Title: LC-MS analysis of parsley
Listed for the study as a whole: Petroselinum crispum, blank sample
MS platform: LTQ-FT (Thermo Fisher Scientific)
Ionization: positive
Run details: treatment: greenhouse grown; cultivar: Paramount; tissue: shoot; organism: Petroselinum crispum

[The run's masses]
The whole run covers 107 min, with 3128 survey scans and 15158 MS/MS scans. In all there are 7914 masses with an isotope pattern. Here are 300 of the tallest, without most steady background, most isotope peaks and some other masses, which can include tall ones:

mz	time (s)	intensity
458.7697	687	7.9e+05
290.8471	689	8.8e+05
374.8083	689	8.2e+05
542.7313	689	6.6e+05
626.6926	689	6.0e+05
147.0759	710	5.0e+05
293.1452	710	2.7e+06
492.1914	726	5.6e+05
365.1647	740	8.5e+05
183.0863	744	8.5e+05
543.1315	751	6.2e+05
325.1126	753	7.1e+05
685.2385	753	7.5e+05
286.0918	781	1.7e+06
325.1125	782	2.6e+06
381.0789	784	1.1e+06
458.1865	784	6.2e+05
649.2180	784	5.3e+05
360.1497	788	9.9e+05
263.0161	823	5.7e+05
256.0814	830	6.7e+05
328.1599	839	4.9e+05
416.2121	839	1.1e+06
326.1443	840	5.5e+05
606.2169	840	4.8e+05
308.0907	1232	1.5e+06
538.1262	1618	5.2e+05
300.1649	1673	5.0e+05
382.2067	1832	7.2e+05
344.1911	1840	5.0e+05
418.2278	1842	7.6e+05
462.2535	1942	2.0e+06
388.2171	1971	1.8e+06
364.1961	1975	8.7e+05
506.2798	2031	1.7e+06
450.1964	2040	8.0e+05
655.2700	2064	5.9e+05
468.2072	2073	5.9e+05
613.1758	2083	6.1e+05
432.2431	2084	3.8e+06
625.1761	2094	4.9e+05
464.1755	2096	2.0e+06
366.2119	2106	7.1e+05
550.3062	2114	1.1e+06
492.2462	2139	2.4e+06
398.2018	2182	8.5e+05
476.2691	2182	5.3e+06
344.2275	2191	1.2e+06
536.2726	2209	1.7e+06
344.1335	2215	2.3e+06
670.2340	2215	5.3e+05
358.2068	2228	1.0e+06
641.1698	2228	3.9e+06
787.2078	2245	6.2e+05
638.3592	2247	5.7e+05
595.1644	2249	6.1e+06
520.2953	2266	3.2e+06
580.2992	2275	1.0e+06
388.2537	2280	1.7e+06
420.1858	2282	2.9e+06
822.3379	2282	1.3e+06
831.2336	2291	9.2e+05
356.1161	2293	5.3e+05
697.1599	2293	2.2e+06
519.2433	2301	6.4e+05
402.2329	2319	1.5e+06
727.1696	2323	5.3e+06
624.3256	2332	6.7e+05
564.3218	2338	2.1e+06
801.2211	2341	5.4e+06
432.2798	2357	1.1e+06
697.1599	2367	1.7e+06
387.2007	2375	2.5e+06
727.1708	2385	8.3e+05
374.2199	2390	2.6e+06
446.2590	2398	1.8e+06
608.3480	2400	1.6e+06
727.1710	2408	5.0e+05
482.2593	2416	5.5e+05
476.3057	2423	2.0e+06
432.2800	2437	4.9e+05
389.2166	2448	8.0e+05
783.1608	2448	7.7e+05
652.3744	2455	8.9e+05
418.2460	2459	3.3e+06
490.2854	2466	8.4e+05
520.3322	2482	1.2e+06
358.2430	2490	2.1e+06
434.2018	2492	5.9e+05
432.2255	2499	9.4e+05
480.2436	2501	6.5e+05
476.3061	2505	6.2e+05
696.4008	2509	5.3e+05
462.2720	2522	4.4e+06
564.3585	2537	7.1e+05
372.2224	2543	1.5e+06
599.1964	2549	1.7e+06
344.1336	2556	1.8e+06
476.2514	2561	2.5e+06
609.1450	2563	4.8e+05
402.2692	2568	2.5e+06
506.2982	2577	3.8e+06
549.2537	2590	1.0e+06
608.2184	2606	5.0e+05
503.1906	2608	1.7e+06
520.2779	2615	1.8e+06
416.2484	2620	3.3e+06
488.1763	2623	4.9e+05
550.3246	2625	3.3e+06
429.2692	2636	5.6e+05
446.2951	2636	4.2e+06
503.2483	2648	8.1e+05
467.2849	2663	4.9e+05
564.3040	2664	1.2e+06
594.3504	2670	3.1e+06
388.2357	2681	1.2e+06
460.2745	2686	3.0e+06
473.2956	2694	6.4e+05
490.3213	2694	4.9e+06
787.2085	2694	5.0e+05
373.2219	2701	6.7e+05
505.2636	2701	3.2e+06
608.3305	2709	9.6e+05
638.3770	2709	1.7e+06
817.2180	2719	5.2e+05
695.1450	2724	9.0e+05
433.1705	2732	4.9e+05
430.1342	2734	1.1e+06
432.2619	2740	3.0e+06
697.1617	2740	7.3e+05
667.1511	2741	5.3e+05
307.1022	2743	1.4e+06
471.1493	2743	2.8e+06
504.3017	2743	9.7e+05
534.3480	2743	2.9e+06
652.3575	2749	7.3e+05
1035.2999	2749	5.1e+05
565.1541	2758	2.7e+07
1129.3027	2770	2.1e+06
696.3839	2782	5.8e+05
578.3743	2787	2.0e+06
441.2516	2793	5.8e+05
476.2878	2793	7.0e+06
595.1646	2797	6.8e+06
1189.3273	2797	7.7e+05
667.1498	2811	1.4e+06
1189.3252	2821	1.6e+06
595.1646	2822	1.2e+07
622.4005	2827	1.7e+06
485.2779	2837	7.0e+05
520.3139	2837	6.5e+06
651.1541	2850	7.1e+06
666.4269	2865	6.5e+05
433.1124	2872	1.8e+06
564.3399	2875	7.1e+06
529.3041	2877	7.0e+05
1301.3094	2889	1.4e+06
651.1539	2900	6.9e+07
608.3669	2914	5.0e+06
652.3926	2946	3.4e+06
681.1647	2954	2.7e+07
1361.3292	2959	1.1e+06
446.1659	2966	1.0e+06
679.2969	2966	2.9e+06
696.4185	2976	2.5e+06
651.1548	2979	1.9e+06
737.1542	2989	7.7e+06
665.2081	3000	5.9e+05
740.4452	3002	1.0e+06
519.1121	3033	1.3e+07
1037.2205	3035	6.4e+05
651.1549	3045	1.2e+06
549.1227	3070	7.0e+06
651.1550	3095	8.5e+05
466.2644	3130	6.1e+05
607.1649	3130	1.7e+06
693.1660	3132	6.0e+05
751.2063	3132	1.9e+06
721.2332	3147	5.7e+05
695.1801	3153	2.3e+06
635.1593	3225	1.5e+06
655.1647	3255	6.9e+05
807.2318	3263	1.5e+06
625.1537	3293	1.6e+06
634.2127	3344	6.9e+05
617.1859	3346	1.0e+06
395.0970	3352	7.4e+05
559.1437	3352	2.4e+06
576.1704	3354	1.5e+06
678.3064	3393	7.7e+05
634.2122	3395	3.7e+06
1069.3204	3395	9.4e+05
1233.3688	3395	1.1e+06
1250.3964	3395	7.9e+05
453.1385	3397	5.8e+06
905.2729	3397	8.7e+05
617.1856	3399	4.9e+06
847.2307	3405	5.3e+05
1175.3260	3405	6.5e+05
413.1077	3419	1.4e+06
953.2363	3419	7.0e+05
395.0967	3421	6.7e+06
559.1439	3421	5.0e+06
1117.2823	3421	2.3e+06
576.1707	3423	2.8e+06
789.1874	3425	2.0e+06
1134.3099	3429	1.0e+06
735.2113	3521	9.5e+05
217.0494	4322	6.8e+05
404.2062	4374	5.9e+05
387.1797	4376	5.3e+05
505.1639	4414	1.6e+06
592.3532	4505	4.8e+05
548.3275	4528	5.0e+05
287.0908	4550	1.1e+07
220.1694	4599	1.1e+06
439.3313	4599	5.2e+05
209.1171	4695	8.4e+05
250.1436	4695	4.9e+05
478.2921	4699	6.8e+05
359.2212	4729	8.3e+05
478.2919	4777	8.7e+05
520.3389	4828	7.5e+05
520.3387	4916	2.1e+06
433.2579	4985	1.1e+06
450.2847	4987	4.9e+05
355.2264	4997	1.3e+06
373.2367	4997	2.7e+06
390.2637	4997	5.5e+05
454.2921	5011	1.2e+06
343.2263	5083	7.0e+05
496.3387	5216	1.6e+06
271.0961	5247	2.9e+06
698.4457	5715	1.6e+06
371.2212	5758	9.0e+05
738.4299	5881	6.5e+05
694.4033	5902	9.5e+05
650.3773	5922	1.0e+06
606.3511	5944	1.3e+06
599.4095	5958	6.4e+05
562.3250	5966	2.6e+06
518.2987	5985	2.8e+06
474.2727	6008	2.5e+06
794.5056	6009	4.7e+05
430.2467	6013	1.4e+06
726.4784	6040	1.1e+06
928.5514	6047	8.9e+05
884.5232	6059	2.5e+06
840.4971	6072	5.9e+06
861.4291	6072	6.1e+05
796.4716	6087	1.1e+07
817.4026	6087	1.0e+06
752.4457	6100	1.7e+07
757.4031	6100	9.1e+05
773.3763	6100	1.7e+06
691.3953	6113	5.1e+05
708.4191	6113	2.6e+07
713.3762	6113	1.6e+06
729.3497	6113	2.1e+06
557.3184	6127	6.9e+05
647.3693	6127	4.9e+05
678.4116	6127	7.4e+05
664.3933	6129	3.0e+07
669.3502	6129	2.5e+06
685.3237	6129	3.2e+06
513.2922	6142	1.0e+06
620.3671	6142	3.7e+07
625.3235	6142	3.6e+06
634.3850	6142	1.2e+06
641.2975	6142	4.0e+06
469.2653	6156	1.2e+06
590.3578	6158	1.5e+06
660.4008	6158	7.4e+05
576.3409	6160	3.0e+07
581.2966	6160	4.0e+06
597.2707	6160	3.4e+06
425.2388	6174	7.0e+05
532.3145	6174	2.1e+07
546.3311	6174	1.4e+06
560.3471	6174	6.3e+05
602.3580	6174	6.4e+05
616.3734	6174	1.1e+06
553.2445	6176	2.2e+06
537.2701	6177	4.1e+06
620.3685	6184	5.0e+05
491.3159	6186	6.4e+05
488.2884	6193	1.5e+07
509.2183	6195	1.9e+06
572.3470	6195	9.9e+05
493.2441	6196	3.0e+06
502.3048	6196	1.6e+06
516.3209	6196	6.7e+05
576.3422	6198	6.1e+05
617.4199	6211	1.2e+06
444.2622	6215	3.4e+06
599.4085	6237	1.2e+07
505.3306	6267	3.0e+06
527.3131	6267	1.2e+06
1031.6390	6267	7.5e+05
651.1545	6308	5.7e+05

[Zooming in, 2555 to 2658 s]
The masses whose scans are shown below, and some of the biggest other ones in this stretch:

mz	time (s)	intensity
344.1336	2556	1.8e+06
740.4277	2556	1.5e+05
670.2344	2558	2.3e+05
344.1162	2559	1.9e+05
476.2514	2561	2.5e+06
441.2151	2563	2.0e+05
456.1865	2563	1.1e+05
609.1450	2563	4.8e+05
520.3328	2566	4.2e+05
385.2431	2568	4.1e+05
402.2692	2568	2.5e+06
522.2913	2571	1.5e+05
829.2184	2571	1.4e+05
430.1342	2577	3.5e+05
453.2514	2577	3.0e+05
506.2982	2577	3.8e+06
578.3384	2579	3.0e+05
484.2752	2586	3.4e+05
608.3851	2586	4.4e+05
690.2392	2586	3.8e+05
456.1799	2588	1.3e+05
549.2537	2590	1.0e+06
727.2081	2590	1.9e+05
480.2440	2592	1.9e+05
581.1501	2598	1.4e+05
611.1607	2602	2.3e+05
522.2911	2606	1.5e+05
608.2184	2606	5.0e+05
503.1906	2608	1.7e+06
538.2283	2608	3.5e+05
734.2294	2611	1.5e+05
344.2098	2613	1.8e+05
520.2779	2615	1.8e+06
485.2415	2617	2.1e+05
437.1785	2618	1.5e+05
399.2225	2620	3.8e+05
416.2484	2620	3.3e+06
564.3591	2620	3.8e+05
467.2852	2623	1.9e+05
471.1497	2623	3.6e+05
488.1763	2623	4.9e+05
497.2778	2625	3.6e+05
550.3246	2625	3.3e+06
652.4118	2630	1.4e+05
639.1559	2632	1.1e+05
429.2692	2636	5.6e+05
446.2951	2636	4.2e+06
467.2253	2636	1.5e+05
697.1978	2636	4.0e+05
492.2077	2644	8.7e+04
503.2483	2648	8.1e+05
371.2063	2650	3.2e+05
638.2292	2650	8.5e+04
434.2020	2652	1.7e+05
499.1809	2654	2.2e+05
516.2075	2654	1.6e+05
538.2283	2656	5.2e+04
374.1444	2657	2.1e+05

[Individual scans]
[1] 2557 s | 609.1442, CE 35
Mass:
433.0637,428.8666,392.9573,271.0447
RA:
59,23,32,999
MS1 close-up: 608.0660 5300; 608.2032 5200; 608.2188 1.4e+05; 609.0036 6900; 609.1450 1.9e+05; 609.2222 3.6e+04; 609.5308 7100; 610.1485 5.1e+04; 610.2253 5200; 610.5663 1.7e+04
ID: Formula candidates: C21H30N4O15P+, score 0.14.

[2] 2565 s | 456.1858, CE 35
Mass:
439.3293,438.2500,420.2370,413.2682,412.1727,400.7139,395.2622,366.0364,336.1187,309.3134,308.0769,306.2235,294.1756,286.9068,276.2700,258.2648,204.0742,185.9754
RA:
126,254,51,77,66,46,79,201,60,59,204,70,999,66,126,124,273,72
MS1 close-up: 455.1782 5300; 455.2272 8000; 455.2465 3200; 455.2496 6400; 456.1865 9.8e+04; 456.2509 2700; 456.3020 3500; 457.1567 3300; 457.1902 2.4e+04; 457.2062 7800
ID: Formula candidates: C23H29F2KN3O2+, score 0.12.

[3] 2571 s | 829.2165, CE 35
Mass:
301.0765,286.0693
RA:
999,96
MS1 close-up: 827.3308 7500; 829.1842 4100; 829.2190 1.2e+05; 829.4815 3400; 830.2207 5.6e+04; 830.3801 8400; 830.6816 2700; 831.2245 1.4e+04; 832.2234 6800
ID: Tentative composition C39H41O20+.
Candidates for C39H40O20 [M+H]+, with the chance of each:
- COc1cc(-c2cc(=O)c3c(O)cc(OC4OC(CO)C(O)C(O)C4OC4OC(COC(C)=O)C(O)C(O)C4OC(=O)C=Cc4ccc(O)c(O)c4)cc3o2)ccc1O 0.26
- not listed 0.74
Peak assignments:
- m/z 301.0765 C9H17O11+

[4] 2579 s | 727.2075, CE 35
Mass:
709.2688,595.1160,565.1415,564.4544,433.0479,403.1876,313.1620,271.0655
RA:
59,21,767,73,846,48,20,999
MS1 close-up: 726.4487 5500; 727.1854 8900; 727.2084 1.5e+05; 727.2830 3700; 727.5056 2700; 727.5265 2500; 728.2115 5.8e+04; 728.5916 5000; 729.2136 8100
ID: Tentative composition C32H39O19+.
Peak assignments:
- m/z 271.0655 C8H15O10+
- m/z 433.0479 C12H17O17+
- m/z 565.1415 C22H29O17+ (C10H10O2 lost)

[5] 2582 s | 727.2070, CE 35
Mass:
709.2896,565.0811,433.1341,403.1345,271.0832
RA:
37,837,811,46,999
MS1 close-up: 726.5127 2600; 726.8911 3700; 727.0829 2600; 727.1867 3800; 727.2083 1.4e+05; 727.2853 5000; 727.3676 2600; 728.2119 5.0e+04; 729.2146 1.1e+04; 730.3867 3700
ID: Formula candidates: C24H43N2O21S+, score 0.44.

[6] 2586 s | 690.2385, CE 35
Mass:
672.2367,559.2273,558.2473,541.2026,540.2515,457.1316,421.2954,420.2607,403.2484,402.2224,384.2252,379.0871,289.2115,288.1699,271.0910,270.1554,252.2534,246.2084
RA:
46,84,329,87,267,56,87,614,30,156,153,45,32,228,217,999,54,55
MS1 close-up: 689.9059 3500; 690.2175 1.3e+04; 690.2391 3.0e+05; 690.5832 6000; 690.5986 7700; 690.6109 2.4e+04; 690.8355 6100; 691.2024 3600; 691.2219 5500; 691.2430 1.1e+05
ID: Formula candidates: C25H46N3O15P2+, score 0.12.

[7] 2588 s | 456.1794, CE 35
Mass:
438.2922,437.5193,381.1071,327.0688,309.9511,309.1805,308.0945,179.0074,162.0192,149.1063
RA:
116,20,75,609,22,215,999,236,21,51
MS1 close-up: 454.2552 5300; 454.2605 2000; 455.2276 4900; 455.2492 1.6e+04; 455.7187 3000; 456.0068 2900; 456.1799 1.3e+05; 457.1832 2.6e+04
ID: Not annotated.

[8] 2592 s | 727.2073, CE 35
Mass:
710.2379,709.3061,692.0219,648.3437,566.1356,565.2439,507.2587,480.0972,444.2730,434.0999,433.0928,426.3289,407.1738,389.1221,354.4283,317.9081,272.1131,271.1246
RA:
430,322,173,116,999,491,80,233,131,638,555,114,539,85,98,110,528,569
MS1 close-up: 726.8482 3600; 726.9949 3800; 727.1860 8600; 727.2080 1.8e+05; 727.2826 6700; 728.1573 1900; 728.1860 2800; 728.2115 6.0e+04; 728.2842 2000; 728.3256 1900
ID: Formula candidates: C24H43N2O21S+, score 0.33.

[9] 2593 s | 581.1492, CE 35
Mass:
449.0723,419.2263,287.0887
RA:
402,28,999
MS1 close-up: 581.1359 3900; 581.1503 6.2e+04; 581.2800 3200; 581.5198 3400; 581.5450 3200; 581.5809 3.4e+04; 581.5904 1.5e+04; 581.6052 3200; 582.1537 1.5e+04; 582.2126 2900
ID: Composition C26H29O15+; not identified further. A better scan would help confirm this. The spectrum may be mixed.

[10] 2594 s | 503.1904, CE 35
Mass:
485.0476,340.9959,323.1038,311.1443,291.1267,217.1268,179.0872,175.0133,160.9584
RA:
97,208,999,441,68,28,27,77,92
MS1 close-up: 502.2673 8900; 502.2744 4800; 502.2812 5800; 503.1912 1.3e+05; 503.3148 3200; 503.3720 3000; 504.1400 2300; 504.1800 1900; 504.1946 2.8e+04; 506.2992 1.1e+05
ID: Formula candidates: C25H29F2N4O3S+, score 0.22.

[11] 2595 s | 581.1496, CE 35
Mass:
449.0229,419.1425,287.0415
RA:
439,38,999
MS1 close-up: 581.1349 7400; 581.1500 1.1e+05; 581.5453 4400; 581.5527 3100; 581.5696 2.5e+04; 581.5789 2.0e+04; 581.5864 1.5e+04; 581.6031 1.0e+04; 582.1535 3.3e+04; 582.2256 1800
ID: Composition C26H29O15+; not identified further. A better scan would help confirm this.

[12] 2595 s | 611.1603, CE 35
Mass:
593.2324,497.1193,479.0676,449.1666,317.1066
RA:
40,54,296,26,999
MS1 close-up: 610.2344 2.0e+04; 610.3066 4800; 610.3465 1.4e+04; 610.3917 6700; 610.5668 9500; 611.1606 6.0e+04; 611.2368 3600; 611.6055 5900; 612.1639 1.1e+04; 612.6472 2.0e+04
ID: Tentative composition C27H31O16+.
Peak assignments:
- m/z 317.1066 C10H21O11+
- m/z 479.0676 C17H19O16+ (C10H12 lost)

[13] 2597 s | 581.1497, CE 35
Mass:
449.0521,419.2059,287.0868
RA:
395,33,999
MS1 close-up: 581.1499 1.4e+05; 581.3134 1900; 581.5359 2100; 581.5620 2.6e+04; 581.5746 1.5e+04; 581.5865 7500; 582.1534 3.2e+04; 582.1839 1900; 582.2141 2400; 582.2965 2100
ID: [M]+ of C26H29O15; a weak lead is Cyanidine-3-O-sambubioside, OCC1OC(Oc2cc3c(O)cc(O)cc3[o+]c2-c2ccc(O)c(O)c2)C(OC2OCC(O)C(O)C2O)C(O)C1O or something close to it. A better scan would help confirm this.
Candidates, with the chance of each:
- Cyanidine-3-O-sambubioside, OCC1OC(Oc2cc3c(O)cc(O)cc3[o+]c2-c2ccc(O)c(O)c2)C(OC2OCC(O)C(O)C2O)C(O)C1O as [M]+ 0.29
- O=c1c(OC2OC(CO)C(O)C(OC3OCC(O)C(O)C3O)C2O)c(-c2ccc(O)cc2)oc2cc(O)cc(O)c12 as [M+H]+ 0.04
- not listed 0.67
Peak assignments:
- m/z 449.0521 C23H13O10+

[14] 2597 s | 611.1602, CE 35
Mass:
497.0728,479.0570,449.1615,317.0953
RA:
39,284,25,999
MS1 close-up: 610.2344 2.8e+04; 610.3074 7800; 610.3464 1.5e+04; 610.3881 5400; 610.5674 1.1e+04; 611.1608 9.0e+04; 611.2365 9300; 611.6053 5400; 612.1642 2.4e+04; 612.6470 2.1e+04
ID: Composition C27H31O16+; not identified further.
Peak assignments:
- m/z 317.0953 C24H13O+

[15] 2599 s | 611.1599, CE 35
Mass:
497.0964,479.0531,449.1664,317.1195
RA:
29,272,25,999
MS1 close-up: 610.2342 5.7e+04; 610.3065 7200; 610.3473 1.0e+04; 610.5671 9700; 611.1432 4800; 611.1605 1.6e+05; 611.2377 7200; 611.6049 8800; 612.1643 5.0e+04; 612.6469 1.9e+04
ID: Composition C27H31O16+; not identified further. A better scan would help confirm this.

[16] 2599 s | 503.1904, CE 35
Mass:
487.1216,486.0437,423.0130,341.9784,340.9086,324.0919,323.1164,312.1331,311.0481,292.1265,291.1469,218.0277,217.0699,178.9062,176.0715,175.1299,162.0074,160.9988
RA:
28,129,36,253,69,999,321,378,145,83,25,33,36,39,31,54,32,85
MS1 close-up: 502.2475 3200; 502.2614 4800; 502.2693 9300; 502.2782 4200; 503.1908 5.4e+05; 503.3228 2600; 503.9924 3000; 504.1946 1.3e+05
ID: Tentative composition C25H26F3N4O4+.
Peak assignments:
- m/z 160.9988 C4H2FN2O4+
- m/z 175.1299 C10H17F2+
- m/z 323.1164 C14H16FN4O4+ (C11H10F2 lost)

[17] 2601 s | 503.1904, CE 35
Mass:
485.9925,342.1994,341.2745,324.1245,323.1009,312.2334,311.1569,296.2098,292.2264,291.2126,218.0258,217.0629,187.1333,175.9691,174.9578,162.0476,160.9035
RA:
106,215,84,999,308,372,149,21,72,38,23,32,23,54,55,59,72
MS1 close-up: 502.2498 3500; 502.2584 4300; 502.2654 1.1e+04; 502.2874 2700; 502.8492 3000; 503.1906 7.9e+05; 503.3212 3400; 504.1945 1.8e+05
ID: Unassigned.

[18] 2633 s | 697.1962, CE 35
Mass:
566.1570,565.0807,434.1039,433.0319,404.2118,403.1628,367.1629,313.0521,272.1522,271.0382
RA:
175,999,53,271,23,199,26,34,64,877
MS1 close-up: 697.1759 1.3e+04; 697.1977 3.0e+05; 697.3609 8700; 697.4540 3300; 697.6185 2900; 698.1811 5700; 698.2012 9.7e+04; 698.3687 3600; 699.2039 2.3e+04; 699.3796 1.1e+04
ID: Formula candidates: C25H38N4O17P+, score 0.22.

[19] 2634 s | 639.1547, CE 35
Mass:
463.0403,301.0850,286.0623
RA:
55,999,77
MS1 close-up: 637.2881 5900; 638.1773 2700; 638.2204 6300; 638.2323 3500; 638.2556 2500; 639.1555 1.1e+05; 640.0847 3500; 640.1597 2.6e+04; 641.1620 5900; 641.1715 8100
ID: Formula candidates: C22H32N4O16P+, score 0.15.

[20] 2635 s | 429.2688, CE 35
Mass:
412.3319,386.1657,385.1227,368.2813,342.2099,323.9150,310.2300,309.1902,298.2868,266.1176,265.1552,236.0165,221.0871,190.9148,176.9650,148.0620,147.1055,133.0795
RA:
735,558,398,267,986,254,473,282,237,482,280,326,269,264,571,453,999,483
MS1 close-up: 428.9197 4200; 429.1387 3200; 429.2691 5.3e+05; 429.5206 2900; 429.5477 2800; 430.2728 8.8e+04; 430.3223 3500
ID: Tentative composition C19H41O10+. Some main peaks are unassigned, so the spectrum may be mixed.

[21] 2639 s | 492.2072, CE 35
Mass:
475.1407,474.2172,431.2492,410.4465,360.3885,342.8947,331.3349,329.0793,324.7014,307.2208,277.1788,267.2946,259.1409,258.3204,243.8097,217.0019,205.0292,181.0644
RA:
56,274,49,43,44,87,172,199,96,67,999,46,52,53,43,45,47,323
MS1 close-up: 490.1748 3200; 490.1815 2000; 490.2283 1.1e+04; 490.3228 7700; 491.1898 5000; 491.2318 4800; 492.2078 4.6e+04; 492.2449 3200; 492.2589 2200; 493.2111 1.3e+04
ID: Tentative composition C21H34NO12+.
Peak assignments:
- m/z 181.0644 C13H9O+
- m/z 277.1788 C17H25O3+

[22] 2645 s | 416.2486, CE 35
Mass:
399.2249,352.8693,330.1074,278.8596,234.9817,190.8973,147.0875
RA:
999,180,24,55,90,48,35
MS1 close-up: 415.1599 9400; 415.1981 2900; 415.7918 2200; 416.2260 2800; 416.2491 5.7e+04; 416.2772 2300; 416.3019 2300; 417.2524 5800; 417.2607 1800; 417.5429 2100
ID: No annotation.

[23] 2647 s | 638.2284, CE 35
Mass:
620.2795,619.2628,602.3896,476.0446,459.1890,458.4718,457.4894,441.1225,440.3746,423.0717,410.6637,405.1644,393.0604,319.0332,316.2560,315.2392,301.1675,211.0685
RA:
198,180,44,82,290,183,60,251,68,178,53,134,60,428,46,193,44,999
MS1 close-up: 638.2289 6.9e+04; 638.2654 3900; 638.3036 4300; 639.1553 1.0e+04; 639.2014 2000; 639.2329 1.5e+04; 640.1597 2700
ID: Tentative composition C26H40NO17+. A better scan would help confirm this.
Peak assignments:
- m/z 319.0332 C14H9NO8+•
- m/z 405.1644 C17H27NO10+•
- m/z 441.1225 C16H25O14+ (C10H15NO3 lost)
- m/z 459.1890 C24H29NO8+•

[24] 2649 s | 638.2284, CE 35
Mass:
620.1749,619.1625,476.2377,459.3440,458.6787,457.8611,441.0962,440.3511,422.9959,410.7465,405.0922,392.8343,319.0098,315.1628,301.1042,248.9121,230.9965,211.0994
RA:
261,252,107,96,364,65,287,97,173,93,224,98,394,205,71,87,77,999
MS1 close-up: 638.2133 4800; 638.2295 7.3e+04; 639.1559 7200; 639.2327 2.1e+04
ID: Tentative composition C26H40NO17+.
Peak assignments:
- m/z 211.0994 C14H13NO+•
- m/z 315.1628 C22H21NO+•

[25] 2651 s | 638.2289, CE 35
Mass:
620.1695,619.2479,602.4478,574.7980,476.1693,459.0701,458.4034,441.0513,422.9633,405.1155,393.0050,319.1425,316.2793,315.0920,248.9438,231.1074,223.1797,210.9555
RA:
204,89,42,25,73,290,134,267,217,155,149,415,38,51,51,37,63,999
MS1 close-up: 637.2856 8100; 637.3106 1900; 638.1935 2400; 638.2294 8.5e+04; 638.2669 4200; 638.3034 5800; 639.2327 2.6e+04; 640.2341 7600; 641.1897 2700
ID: Tentative composition C26H40NO17+. A better scan would help confirm this. Some main peaks are unassigned, so the spectrum may be mixed.

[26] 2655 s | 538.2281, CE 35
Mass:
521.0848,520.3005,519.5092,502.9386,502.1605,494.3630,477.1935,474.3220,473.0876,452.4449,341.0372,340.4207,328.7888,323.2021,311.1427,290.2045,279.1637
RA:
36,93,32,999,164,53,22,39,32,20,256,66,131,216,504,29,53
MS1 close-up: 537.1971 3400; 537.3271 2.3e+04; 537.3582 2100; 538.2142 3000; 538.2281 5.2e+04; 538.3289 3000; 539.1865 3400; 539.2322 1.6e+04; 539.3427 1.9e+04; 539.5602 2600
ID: Tentative composition C26H36NO11+. Some main peaks are unassigned, so the spectrum may be mixed.

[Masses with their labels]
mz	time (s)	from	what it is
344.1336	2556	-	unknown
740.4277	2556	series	likely a PEG-type polymer or detergent, in a series 44.026 Da apart in neutral mass
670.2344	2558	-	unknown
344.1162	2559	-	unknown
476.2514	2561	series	likely a PEG-type polymer or detergent, in a series 44.026 Da apart in neutral mass
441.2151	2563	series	likely a PEG-type polymer or detergent, in a series 44.026 Da apart in neutral mass
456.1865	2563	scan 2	unknown
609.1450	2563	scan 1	unknown
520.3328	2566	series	likely a PEG-type polymer or detergent, in a series 44.026 Da apart in neutral mass
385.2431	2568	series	likely a PEG-type polymer or detergent, in a series 44.026 Da apart in neutral mass
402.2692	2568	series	likely a PEG-type polymer or detergent, in a series 44.026 Da apart in neutral mass
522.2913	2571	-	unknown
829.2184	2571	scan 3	tentatively C39H41O20+
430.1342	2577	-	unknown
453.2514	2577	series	likely a PEG-type polymer or detergent, in a series 44.026 Da apart in neutral mass
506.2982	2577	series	likely a PEG-type polymer or detergent, in a series 44.026 Da apart in neutral mass
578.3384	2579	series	likely a PEG-type polymer or detergent, in a series 44.026 Da apart in neutral mass
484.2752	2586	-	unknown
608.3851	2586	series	likely a PEG-type polymer or detergent, in a series 44.026 Da apart in neutral mass
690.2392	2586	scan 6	unknown
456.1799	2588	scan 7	unknown
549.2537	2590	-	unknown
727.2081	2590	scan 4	tentatively C32H39O19+
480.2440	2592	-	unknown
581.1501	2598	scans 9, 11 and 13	tentatively Cyanidine-3-O-sambubioside or an isomer, C26H29O15 [M]+
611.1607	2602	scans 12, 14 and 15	tentatively C27H31O16+
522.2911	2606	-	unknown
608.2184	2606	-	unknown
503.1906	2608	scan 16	tentatively C25H26F3N4O4+
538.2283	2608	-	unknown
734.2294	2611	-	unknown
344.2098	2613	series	likely a PEG-type polymer or detergent, in a series 44.026 Da apart in neutral mass
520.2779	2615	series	likely a PEG-type polymer or detergent, in a series 44.026 Da apart in neutral mass
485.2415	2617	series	likely a PEG-type polymer or detergent, in a series 44.026 Da apart in neutral mass
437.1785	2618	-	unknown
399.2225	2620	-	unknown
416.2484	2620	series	likely a PEG-type polymer or detergent, in a series 44.026 Da apart in neutral mass
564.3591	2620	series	likely a PEG-type polymer or detergent, in a series 44.026 Da apart in neutral mass
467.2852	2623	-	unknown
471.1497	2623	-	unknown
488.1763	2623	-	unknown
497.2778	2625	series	likely a PEG-type polymer or detergent, in a series 44.026 Da apart in neutral mass
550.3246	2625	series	likely a PEG-type polymer or detergent, in a series 44.026 Da apart in neutral mass
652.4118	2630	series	likely a PEG-type polymer or detergent, in a series 44.026 Da apart in neutral mass
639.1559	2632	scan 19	unknown
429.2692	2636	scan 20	tentatively C19H41O10+ (the spectrum may be mixed), which with 446.2951 and 467.2253 fits [M+H]+ of C19H40O10, in a PEG-type series, so probably a contaminant
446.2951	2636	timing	probably [M+NH4]+ of the molecule that gives 429.2692 (tentatively C19H40O10), in a PEG-type series, so probably a contaminant
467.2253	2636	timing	probably [M+K]+ of the molecule that gives 429.2692 (tentatively C19H40O10), in a PEG-type series, so probably a contaminant
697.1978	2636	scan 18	unknown
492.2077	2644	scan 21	tentatively C21H34NO12+
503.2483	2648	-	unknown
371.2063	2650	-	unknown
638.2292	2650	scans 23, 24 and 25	tentatively C26H40NO17+
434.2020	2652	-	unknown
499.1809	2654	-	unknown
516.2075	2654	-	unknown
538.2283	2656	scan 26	tentatively C26H36NO11+ (the spectrum may be mixed)
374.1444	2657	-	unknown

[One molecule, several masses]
- At 2636 s, 3 masses probably come from one molecule, C19H40O10, in a PEG-type series, so probably a contaminant: 429.2692 [M+H]+, 446.2951 [M+NH4]+ and 467.2253 [M+K]+.